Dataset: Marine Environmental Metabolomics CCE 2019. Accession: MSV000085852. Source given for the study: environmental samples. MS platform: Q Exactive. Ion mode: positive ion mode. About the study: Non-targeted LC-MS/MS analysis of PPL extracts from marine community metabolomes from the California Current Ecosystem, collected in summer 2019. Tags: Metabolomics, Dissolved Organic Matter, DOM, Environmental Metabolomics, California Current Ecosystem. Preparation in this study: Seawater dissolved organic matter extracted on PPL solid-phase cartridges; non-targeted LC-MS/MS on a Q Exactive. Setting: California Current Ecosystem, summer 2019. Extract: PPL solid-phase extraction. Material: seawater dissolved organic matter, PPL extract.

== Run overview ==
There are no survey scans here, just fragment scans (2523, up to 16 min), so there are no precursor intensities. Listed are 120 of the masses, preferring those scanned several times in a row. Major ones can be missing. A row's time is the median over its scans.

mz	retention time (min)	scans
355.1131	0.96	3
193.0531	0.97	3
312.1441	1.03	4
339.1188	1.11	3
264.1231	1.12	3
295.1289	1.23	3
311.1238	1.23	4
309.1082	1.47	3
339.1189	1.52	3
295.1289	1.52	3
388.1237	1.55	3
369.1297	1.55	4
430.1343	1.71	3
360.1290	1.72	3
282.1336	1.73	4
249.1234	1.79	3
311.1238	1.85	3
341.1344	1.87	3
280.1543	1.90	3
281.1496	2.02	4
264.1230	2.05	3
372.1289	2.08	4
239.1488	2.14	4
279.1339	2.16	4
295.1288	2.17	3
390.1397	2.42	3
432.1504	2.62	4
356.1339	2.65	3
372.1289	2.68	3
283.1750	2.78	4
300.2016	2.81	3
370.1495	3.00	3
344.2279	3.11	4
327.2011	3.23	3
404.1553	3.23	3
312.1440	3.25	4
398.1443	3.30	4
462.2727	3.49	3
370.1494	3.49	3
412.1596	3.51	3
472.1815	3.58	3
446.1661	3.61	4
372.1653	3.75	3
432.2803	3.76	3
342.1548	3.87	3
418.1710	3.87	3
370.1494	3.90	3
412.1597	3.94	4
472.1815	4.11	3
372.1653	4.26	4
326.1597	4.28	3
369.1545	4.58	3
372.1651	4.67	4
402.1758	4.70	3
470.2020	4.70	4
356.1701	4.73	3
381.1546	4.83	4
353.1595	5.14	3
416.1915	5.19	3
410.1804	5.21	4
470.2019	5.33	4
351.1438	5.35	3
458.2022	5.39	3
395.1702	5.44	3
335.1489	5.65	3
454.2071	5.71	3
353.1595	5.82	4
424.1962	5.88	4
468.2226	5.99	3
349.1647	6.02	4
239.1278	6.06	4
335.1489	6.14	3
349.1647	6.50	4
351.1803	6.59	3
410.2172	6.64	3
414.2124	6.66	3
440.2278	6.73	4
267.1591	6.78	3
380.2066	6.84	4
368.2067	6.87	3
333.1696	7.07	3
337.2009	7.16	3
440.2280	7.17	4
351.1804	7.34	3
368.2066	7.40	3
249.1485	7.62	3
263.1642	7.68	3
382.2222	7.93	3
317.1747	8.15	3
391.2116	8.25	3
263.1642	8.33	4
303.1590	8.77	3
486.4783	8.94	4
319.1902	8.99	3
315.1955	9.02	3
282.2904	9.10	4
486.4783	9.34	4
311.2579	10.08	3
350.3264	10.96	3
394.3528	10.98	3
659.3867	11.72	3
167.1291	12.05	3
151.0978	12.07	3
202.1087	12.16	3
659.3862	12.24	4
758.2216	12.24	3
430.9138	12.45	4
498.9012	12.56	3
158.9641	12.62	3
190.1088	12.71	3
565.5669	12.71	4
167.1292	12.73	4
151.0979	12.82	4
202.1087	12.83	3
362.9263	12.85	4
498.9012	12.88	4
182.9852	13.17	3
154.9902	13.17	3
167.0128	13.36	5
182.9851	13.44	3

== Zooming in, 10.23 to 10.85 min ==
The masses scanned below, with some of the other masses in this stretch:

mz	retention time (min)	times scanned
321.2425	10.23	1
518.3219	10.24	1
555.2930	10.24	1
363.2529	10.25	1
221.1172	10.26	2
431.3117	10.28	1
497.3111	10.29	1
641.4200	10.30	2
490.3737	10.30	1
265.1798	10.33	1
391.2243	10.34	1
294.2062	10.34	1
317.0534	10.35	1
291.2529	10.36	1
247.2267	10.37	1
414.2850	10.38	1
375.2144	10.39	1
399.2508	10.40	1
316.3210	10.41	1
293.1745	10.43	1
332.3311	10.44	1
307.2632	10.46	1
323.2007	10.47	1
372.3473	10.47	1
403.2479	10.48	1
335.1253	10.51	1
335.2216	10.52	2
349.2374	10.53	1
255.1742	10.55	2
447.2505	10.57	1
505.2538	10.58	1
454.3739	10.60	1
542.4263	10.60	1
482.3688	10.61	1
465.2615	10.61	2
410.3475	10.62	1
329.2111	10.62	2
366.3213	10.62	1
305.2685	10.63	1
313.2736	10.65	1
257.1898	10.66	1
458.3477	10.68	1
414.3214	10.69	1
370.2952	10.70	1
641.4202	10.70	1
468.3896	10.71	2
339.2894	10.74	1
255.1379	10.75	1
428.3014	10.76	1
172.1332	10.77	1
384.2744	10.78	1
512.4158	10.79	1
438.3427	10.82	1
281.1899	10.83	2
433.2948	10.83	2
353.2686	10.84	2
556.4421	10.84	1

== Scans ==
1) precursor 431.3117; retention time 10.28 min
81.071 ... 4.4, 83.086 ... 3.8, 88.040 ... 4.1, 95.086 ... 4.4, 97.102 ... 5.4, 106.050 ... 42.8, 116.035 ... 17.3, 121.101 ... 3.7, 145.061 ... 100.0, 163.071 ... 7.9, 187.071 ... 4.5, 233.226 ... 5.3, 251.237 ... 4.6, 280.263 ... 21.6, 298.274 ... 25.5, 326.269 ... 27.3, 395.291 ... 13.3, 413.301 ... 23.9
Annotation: C22H43N2O6+; most likely C22H42N2O6 as [M+H]+. No structure assigned. Estimated probability 0.99. Likely class: Carboxylic acids and derivatives.
Annotated peaks:
81.071 = C6H9+
88.040 = C3H6NO2+
95.086 = C7H11+
97.102 = C7H13+
106.050 = C3H8NO3+
116.035 = C4H6NO3+
145.061 = C5H9N2O3+
163.071 = C5H11N2O4+
187.071 = C7H11N2O4+
233.226 = C17H29+
251.237 = C17H31O+

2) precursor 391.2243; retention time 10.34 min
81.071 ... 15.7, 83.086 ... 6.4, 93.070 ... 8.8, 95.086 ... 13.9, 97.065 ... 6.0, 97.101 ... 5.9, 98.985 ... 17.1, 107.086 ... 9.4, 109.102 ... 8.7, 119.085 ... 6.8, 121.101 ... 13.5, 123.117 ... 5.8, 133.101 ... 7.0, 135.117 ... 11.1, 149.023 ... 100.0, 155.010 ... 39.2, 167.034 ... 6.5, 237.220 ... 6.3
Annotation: Best ion formula, uncertain: C24H32NaO3+. This ion alone may not settle the call. Estimated probability 0.85.
Annotated peaks:
81.071 = C6H9+
83.086 = C6H11+
93.070 = C7H9+
95.086 = C7H11+
97.065 = C6H9O+
97.101 = C7H13+
107.086 = C8H11+
109.102 = C8H13+
119.085 = C9H11+
123.117 = C9H15+
135.117 = C10H15+
149.023 = C8H5O3+

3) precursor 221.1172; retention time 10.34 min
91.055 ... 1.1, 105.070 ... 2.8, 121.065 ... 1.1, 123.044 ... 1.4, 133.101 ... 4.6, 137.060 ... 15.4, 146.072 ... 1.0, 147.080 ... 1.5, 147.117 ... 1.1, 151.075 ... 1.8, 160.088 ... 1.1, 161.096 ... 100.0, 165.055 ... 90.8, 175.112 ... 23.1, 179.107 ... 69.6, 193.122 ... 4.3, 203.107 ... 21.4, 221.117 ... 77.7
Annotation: C13H17O3+; most likely C13H16O3 as [M+H]+. No structure assigned. Estimated probability 0.82.
Chance of each structure for C13H16O3 [M+H]+:
CC(=O)C=CC12OC1(C)C=CC(=O)C2(C)C (0.29)
7-tert-butyl-1-oxaspiro[4.5]deca-6,9-diene-2,8-dione, CC(C)(C)C1=CC2(C=CC1=O)CCC(=O)O2 (0.05)
something else (0.66)
Annotated peaks:
137.060 = C8H9O2+ loss of C5H8O
161.096 = C11H13O+ loss of C2H4O2
165.055 = C9H9O3+ loss of C4H8
175.112 = C12H15O+ loss of CH2O2
179.107 = C11H15O2+ loss of C2H2O
193.122 = C12H17O2+ loss of CO
203.107 = C13H15O2+ loss of H2O
221.117 = C13H17O3+ precursor

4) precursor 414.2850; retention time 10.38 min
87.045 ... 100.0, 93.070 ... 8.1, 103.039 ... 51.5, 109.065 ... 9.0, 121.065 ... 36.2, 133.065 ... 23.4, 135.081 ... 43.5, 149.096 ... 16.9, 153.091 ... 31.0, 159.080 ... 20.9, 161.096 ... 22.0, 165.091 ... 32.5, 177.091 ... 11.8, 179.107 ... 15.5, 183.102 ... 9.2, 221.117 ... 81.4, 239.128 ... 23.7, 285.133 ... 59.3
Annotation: C22H40NO6+; most likely C22H36O6 as [M+NH4]+. No structure assigned. Estimated probability 0.87.
Chance of each structure for C22H36O6 [M+NH4]+:
CC(C)(C)CC(C)(C)c1ccc(OCCOCCOCCOCC(=O)O)cc1 (in silico) (0.11)
2-[2-[2-[2-(4-octylphenoxy)ethoxy]ethoxy]ethoxy]acetic acid, CCCCCCCCc1ccc(OCCOCCOCCOCC(=O)O)cc1 (0.08)
CCCCCC(C)(C)c1ccc(OCCOCCOCCOCC(=O)O)cc1 (0.05)
something else (0.76)
Annotated peaks:
87.045 = C4H7O2+
93.070 = C7H9+
103.039 = C4H7O3+
109.065 = C7H9O+
121.065 = C8H9O+
133.065 = C9H9O+
135.081 = C9H11O+
149.096 = C10H13O+
153.091 = C9H13O2+
159.080 = C11H11O+
161.096 = C11H13O+
165.091 = C10H13O2+
177.091 = C11H13O2+
179.107 = C11H15O2+
183.102 = C10H15O3+
221.117 = C13H17O3+
239.128 = C13H19O4+

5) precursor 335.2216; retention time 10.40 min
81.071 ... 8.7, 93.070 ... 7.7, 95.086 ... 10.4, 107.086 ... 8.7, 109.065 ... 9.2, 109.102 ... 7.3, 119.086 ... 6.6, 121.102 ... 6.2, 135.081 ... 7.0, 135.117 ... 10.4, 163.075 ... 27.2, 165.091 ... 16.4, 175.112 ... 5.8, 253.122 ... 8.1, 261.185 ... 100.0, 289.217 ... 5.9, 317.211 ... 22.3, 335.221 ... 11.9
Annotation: C20H31O4+; most likely C20H30O4 as [M+H]+. No structure assigned. Estimated probability 0.85.
Annotated peaks:
81.071 = C6H9+
93.070 = C7H9+
95.086 = C7H11+
107.086 = C8H11+
109.065 = C7H9O+
109.102 = C8H13+
119.086 = C9H11+
135.081 = C9H11O+
135.117 = C10H15+
163.075 = C10H11O2+
165.091 = C10H13O2+
175.112 = C12H15O+
261.185 = C17H25O2+ loss of C3H6O2
289.217 = C19H29O2+ loss of CH2O2
335.221 = C20H31O4+ precursor

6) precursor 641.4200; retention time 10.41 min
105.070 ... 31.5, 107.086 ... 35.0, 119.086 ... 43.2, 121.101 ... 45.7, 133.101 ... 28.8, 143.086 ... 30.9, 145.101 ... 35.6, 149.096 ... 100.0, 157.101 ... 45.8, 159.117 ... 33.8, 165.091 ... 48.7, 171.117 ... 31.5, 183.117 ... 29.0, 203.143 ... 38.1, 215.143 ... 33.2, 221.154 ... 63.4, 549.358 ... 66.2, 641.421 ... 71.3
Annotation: The ion is C42H57O5+. Estimated probability 0.95. Likely class: Prenol lipids.
Chance of each structure for C42H58O6 [M+H-H2O]+:
Fucoxanthin, CC(=O)OC1CC(C)(C)C(=C=CC(C)=CC=CC(C)=CC=CC=C(C)C=CC=C(C)C(=O)CC23OC2(C)CC(O)CC3(C)C)C(C)(O)C1 (0.23)
something else (0.77)
Annotated peaks:
105.070 = C8H9+
107.086 = C8H11+
119.086 = C9H11+
143.086 = C11H11+
149.096 = C10H13O+
157.101 = C12H13+
159.117 = C12H15+
165.091 = C10H13O2+
171.117 = C13H15+
183.117 = C14H15+
203.143 = C14H19O+
215.143 = C15H19O+
221.154 = C14H21O2+
641.421 = C42H57O5+ precursor

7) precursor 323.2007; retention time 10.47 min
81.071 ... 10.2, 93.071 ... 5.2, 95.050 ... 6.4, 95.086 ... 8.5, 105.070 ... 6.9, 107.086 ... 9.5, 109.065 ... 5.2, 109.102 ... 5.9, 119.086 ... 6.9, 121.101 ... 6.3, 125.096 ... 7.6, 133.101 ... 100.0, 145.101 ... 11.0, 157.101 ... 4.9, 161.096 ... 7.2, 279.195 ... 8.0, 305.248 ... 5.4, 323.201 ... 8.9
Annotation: The ion is C22H27O2+. Estimated probability 0.98.
Annotated peaks:
81.071 = C6H9+
93.071 = C7H9+
95.050 = C6H7O+
95.086 = C7H11+
105.070 = C8H9+
107.086 = C8H11+
109.065 = C7H9O+
109.102 = C8H13+
119.086 = C9H11+
125.096 = C8H13O+
157.101 = C12H13+
161.096 = C11H13O+
323.201 = C22H27O2+ precursor

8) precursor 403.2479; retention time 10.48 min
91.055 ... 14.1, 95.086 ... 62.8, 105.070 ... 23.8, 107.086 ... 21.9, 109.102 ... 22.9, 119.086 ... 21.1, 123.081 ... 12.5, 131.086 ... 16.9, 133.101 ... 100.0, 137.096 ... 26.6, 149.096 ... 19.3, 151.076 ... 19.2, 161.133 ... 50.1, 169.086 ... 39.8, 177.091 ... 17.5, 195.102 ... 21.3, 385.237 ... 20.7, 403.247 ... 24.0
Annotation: The ion is C24H35O5+. Estimated probability 1.00.
Annotated peaks:
91.055 = C7H7+
95.086 = C7H11+
105.070 = C8H9+
107.086 = C8H11+
109.102 = C8H13+
119.086 = C9H11+
123.081 = C8H11O+
131.086 = C10H11+
137.096 = C9H13O+
149.096 = C10H13O+
151.076 = C9H11O2+
161.133 = C12H17+
169.086 = C9H13O3+
177.091 = C11H13O2+
195.102 = C11H15O3+
403.247 = C24H35O5+ precursor

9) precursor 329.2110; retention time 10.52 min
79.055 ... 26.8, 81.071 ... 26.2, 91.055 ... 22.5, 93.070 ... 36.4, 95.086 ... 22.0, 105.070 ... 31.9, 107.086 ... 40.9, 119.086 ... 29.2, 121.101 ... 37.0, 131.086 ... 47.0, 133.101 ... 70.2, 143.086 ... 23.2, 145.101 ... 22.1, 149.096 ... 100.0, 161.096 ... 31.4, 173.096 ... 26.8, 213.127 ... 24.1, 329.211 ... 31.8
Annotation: The ion is C21H29O3+. Estimated probability 1.00.
Annotated peaks:
79.055 = C6H7+
81.071 = C6H9+
91.055 = C7H7+
93.070 = C7H9+
95.086 = C7H11+
105.070 = C8H9+
107.086 = C8H11+
119.086 = C9H11+
131.086 = C10H11+
143.086 = C11H11+
149.096 = C10H13O+
161.096 = C11H13O+
173.096 = C12H13O+
213.127 = C15H17O+
329.211 = C21H29O3+ precursor

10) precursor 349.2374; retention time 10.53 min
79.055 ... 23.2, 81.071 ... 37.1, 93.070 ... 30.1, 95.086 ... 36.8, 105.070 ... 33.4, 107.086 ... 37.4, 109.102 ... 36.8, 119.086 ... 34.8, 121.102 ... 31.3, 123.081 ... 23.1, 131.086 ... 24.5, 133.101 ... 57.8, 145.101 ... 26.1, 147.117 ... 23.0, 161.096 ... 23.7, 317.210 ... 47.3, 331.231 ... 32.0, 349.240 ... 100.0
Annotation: The ion is C21H33O4+. Estimated probability 1.00.
Annotated peaks:
79.055 = C6H7+
81.071 = C6H9+
93.070 = C7H9+
95.086 = C7H11+
105.070 = C8H9+
107.086 = C8H11+
109.102 = C8H13+
119.086 = C9H11+
123.081 = C8H11O+
131.086 = C10H11+
147.117 = C11H15+
161.096 = C11H13O+
349.240 = C21H33O4+ precursor

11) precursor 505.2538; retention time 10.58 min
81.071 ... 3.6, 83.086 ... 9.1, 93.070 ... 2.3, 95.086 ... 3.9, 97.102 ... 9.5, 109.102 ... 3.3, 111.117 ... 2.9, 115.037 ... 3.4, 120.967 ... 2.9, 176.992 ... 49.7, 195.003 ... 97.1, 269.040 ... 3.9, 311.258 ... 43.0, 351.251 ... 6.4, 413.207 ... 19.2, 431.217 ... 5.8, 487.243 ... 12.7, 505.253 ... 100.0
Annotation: [M+Na]+ of LPG 16:1, C22H43O9P. Estimated probability 0.99.
Annotated peaks:
83.086 = C6H11+
97.102 = C7H13+
176.992 = C3H7NaO5P+
195.003 = C3H9NaO6P+
351.251 = C19H36NaO4+
505.253 = C22H43NaO9P+ precursor

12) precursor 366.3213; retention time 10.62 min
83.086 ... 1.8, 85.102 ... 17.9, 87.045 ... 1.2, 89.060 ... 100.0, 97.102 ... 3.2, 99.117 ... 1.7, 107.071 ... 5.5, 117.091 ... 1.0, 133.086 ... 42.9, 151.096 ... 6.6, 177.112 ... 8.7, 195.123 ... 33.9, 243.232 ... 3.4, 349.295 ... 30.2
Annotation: C19H44NO5+; most likely C19H40O5 as [M+NH4]+. No structure assigned. Estimated probability 0.99. Likely class: Organooxygen compounds.
Chance of each structure for C19H40O5 [M+NH4]+:
2-[2-[2-(2-undecoxyethoxy)ethoxy]ethoxy]ethanol, CCCCCCCCCCCOCCOCCOCCOCCO (0.49)
something else (0.51)
Annotated peaks:
85.102 = C6H13+
107.071 = C4H11O3+
151.096 = C6H15O4+
195.123 = C8H19O5+

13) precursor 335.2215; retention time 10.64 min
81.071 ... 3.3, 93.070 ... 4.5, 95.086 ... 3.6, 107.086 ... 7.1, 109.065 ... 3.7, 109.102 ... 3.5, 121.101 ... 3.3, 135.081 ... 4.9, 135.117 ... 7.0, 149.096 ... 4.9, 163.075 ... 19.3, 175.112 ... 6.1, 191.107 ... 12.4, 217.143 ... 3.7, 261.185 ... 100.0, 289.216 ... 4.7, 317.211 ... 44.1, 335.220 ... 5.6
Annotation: C20H31O4+; most likely C20H30O4 as [M+H]+. No structure assigned. Estimated probability 0.96.
Annotated peaks:
93.070 = C7H9+
107.086 = C8H11+
135.081 = C9H11O+
135.117 = C10H15+
149.096 = C10H13O+
163.075 = C10H11O2+
175.112 = C12H15O+
191.107 = C12H15O2+
261.185 = C17H25O2+ loss of C3H6O2
335.220 = C20H31O4+ precursor

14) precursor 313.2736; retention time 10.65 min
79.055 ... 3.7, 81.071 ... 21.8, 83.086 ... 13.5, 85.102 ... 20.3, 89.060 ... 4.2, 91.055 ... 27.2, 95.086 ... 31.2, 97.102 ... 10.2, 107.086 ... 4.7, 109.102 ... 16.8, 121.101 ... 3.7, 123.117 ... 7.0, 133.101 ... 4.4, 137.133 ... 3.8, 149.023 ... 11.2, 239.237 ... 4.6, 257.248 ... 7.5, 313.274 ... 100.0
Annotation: The ion is C19H37O3+. Estimated probability 1.00.
Annotated peaks:
79.055 = C6H7+
81.071 = C6H9+
83.086 = C6H11+
85.102 = C6H13+
91.055 = C7H7+
95.086 = C7H11+
97.102 = C7H13+
107.086 = C8H11+
109.102 = C8H13+
123.117 = C9H15+
137.133 = C10H17+
239.237 = C16H31O+ loss of C3H6O2
257.248 = C16H33O2+ loss of C3H4O
313.274 = C19H37O3+ precursor

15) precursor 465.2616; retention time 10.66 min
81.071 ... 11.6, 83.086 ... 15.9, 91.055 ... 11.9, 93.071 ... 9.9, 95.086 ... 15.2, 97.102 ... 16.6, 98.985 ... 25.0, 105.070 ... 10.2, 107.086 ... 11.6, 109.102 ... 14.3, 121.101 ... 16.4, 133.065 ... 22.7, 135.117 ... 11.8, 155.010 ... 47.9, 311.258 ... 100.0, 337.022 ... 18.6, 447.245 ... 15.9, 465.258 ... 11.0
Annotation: Best ion formula, uncertain: C22H42O8P+. A better scan would help confirm this. Estimated probability 0.78.
Annotated peaks:
81.071 = C6H9+
83.086 = C6H11+
91.055 = C7H7+
93.071 = C7H9+
95.086 = C7H11+
97.102 = C7H13+
98.985 = H4O4P+
105.070 = C8H9+
107.086 = C8H11+
109.102 = C8H13+
133.065 = C9H9O+
135.117 = C10H15+
155.010 = C3H8O5P+
465.258 = C22H42O8P+ precursor

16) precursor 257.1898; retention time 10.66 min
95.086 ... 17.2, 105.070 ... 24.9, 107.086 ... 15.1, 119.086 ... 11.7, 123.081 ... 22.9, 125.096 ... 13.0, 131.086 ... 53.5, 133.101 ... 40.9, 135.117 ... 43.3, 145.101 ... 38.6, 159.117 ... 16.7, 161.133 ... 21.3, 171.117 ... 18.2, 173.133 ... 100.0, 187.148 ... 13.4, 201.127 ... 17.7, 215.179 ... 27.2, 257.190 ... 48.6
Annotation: The ion is C18H25O+. Estimated probability 1.00.
Annotated peaks:
95.086 = C7H11+
105.070 = C8H9+
107.086 = C8H11+
119.086 = C9H11+
123.081 = C8H11O+
125.096 = C8H13O+
131.086 = C10H11+
135.117 = C10H15+
159.117 = C12H15+ loss of C6H10O
161.133 = C12H17+ loss of C6H8O
171.117 = C13H15+ loss of C5H10O
173.133 = C13H17+ loss of C5H8O
187.148 = C14H19+ loss of C4H6O
201.127 = C14H17O+ loss of C4H8
215.179 = C16H23+ loss of C2H2O
257.190 = C18H25O+ precursor

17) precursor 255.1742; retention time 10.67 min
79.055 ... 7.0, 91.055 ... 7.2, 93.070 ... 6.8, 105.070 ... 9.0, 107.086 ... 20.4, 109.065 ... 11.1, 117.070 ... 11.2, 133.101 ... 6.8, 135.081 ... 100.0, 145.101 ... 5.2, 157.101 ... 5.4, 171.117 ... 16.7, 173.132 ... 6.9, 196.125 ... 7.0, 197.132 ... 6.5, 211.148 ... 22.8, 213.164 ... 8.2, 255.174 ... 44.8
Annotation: The ion is C18H23O+. Estimated probability 0.99.
Annotated peaks:
79.055 = C6H7+
91.055 = C7H7+
93.070 = C7H9+
105.070 = C8H9+
107.086 = C8H11+
109.065 = C7H9O+
117.070 = C9H9+
135.081 = C9H11O+
157.101 = C12H13+ loss of C6H10O
171.117 = C13H15+ loss of C5H8O
173.132 = C13H17+ loss of C5H6O
197.132 = C15H17+ loss of C3H6O
211.148 = C16H19+ loss of C2H4O
213.164 = C16H21+ loss of C2H2O
255.174 = C18H23O+ precursor

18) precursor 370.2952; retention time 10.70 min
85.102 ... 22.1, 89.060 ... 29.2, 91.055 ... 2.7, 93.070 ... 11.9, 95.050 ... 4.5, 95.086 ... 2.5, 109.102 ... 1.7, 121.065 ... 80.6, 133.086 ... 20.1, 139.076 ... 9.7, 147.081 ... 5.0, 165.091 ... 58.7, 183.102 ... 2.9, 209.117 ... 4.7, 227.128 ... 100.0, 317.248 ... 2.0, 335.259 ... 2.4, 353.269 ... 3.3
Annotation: C21H40NO4+; most likely C21H36O4 as [M+NH4]+. No structure assigned. Estimated probability 0.99. Likely class: Phenol ethers.
Chance of each structure for C21H36O4 [M+NH4]+:
CCCCCCC(C)(C)c1ccc(OCCOCCOCCO)cc1 (0.29)
something else (0.71)
Annotated peaks:
85.102 = C6H13+
93.070 = C7H9+
95.050 = C6H7O+
121.065 = C8H9O+
139.076 = C8H11O2+
147.081 = C10H11O+
165.091 = C10H13O2+
227.128 = C12H19O4+

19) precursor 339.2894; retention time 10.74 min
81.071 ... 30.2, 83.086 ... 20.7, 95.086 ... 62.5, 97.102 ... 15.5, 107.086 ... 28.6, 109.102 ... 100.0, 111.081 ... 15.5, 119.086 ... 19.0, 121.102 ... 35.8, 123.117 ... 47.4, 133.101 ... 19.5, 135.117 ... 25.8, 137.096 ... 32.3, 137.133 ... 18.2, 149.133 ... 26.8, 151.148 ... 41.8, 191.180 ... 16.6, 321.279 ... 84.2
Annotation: The ion is C21H39O3+. Estimated probability 0.99.
Annotated peaks:
81.071 = C6H9+
83.086 = C6H11+
95.086 = C7H11+
97.102 = C7H13+
107.086 = C8H11+
109.102 = C8H13+
111.081 = C7H11O+
119.086 = C9H11+
123.117 = C9H15+
135.117 = C10H15+
137.096 = C9H13O+
137.133 = C10H17+
149.133 = C11H17+
151.148 = C11H19+
191.180 = C14H23+

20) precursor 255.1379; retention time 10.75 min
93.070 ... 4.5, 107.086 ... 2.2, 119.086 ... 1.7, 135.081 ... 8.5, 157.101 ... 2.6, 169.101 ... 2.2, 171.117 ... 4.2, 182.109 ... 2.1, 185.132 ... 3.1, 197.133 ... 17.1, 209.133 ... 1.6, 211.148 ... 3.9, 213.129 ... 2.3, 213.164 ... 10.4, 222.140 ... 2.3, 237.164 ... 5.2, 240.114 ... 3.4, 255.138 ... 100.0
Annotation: The ion is C17H19O2+. Estimated probability 0.99.
Annotated peaks:
93.070 = C7H9+
107.086 = C8H11+
119.086 = C9H11+
135.081 = C9H11O+
157.101 = C12H13+ loss of C5H6O2
169.101 = C13H13+ loss of C4H6O2
171.117 = C13H15+ loss of C4H4O2
182.109 = C14H14+•
185.132 = C14H17+ loss of C3H2O2
197.133 = C15H17+ loss of C2H2O2
209.133 = C16H17+ loss of CH2O2
211.148 = C16H19+ loss of CO2
213.129 = C15H17O+ loss of C2H2O
255.138 = C17H19O2+ precursor

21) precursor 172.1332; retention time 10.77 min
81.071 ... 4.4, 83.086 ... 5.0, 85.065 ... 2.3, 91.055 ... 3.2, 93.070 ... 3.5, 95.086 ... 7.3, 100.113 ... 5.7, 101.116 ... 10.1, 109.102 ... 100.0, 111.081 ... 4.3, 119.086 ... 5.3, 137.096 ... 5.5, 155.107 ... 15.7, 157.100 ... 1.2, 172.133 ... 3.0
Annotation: C9H18NO2+; most likely C9H14O2 as [M+NH4]+. No structure assigned. Estimated probability 0.83.
Annotated peaks:
81.071 = C6H9+ loss of C3H9NO2
83.086 = C6H11+ loss of C3H7NO2
95.086 = C7H11+ loss of C2H7NO2
109.102 = C8H13+ loss of CH5NO2
111.081 = C7H11O+ loss of C2H7NO
119.086 = C9H11+ loss of 2 H2O + NH3
137.096 = C9H13O+ loss of H2O + NH3
155.107 = C9H15O2+ loss of NH3
172.133 = C9H18NO2+ precursor

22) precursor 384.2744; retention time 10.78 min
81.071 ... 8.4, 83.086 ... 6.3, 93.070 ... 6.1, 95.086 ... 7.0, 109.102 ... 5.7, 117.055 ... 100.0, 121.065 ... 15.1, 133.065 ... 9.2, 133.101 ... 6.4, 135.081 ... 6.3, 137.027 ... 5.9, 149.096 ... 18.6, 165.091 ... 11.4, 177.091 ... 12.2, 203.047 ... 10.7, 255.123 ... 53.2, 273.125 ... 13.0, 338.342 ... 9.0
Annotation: C21H38NO5+; most likely C21H34O5 as [M+NH4]+. No structure assigned. Estimated probability 0.93. Likely class: Benzene and substituted derivatives.
Chance of each structure for C21H34O5 [M+NH4]+:
COC(=O)COCCOCCOc1ccc(C(C)(C)CC(C)(C)C)cc1 (in silico) (0.17)
something else (0.83)
Annotated peaks:
81.071 = C6H9+
83.086 = C6H11+
93.070 = C7H9+
95.086 = C7H11+
109.102 = C8H13+
117.055 = C5H9O3+
121.065 = C8H9O+
133.065 = C9H9O+
135.081 = C9H11O+
149.096 = C10H13O+
165.091 = C10H13O2+
177.091 = C11H13O2+
255.123 = C13H19O5+

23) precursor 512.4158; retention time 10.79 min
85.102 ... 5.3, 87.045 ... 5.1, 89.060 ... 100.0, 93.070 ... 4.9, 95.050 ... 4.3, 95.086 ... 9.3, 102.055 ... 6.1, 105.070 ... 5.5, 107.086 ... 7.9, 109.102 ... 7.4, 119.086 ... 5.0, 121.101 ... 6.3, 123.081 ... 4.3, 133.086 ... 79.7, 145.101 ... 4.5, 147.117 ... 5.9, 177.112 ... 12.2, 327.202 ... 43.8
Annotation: C26H58NO8+; most likely C26H54O8 as [M+NH4]+. No structure assigned. Estimated probability 0.91. Likely class: Organooxygen compounds.
Annotated peaks:
85.102 = C6H13+
87.045 = C4H7O2+
89.060 = C4H9O2+
93.070 = C7H9+
95.050 = C6H7O+
95.086 = C7H11+
105.070 = C8H9+
107.086 = C8H11+
109.102 = C8H13+
119.086 = C9H11+
123.081 = C8H11O+
147.117 = C11H15+
177.112 = C8H17O4+
327.202 = C14H31O8+

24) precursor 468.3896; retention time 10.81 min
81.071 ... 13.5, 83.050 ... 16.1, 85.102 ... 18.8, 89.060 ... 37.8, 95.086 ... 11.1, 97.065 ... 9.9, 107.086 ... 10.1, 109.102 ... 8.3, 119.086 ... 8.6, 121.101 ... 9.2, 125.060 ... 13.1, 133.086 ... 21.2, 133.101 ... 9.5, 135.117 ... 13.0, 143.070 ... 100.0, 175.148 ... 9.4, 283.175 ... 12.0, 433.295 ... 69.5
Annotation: Tentatively Hexaethylene glycol monododecyl ether, CCCCCCCCCCCCOCCOCCOCCOCCOCCOCCO or a related isomer (C24H50O7, [M+NH4]+). Estimated probability 0.51.
Chance of each structure for C24H50O7 [M+NH4]+:
Hexaethylene glycol monododecyl ether, CCCCCCCCCCCCOCCOCCOCCOCCOCCOCCO (0.22)
something else (0.78)
Annotated peaks:
81.071 = C6H9+
83.050 = C5H7O+
85.102 = C6H13+
95.086 = C7H11+
97.065 = C6H9O+
107.086 = C8H11+
109.102 = C8H13+
119.086 = C9H11+
125.060 = C7H9O2+
135.117 = C10H15+
143.070 = C7H11O3+
175.148 = C13H19+
283.175 = C12H27O7+

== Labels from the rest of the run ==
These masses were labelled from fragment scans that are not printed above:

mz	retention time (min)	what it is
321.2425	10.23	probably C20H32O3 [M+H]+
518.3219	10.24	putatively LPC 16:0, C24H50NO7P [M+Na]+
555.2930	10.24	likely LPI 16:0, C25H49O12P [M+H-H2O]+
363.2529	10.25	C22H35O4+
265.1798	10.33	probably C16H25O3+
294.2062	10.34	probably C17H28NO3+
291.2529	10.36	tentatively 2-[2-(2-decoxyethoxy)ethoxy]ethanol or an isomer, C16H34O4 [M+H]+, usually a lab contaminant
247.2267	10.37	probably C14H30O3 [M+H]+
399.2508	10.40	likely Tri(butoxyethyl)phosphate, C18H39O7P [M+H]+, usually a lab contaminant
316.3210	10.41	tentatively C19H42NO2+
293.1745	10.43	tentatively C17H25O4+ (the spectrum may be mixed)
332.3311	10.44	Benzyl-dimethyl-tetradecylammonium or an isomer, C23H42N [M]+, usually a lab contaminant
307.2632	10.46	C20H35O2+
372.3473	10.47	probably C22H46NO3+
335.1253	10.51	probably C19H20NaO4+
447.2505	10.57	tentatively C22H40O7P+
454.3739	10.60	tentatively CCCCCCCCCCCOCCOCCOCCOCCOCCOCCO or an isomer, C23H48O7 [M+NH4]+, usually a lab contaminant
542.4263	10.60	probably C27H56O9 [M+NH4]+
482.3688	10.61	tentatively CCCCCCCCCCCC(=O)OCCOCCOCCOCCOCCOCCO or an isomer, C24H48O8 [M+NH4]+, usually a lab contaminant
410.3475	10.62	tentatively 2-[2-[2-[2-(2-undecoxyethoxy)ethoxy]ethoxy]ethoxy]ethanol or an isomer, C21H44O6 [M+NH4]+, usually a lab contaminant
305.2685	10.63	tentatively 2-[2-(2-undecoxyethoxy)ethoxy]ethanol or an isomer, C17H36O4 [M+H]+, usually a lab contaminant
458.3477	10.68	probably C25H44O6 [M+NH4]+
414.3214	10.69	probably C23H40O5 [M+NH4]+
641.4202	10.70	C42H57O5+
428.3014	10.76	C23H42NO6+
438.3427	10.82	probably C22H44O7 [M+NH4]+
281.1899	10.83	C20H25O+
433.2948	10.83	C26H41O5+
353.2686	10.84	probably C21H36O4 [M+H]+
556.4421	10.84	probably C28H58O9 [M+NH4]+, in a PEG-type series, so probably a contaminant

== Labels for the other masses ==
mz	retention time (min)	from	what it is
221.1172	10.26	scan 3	probably C13H16O3 [M+H]+
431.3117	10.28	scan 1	probably C22H42N2O6 [M+H]+
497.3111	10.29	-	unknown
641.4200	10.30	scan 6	C42H57O5+
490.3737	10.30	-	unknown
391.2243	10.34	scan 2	tentatively C24H32NaO3+
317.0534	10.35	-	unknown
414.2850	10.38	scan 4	probably C22H36O6 [M+NH4]+
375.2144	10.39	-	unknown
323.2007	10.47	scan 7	C22H27O2+
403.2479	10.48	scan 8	C24H35O5+
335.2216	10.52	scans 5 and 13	probably C20H30O4 [M+H]+
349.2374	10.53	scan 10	C21H33O4+
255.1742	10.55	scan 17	C18H23O+
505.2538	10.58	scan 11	LPG 16:1, C22H43O9P [M+Na]+
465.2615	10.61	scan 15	tentatively C22H42O8P+
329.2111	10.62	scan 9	C21H29O3+
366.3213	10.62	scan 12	probably C19H40O5 [M+NH4]+
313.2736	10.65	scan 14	C19H37O3+
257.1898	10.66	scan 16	C18H25O+
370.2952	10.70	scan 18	probably C21H36O4 [M+NH4]+
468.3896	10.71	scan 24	tentatively Hexaethylene glycol monododecyl ether or an isomer, C24H50O7 [M+NH4]+, usually a lab contaminant
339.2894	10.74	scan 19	C21H39O3+
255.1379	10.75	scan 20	C17H19O2+
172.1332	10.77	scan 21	probably C9H14O2 [M+NH4]+
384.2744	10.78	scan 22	probably C21H34O5 [M+NH4]+
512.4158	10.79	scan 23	probably C26H54O8 [M+NH4]+, in a PEG-type series, so probably a contaminant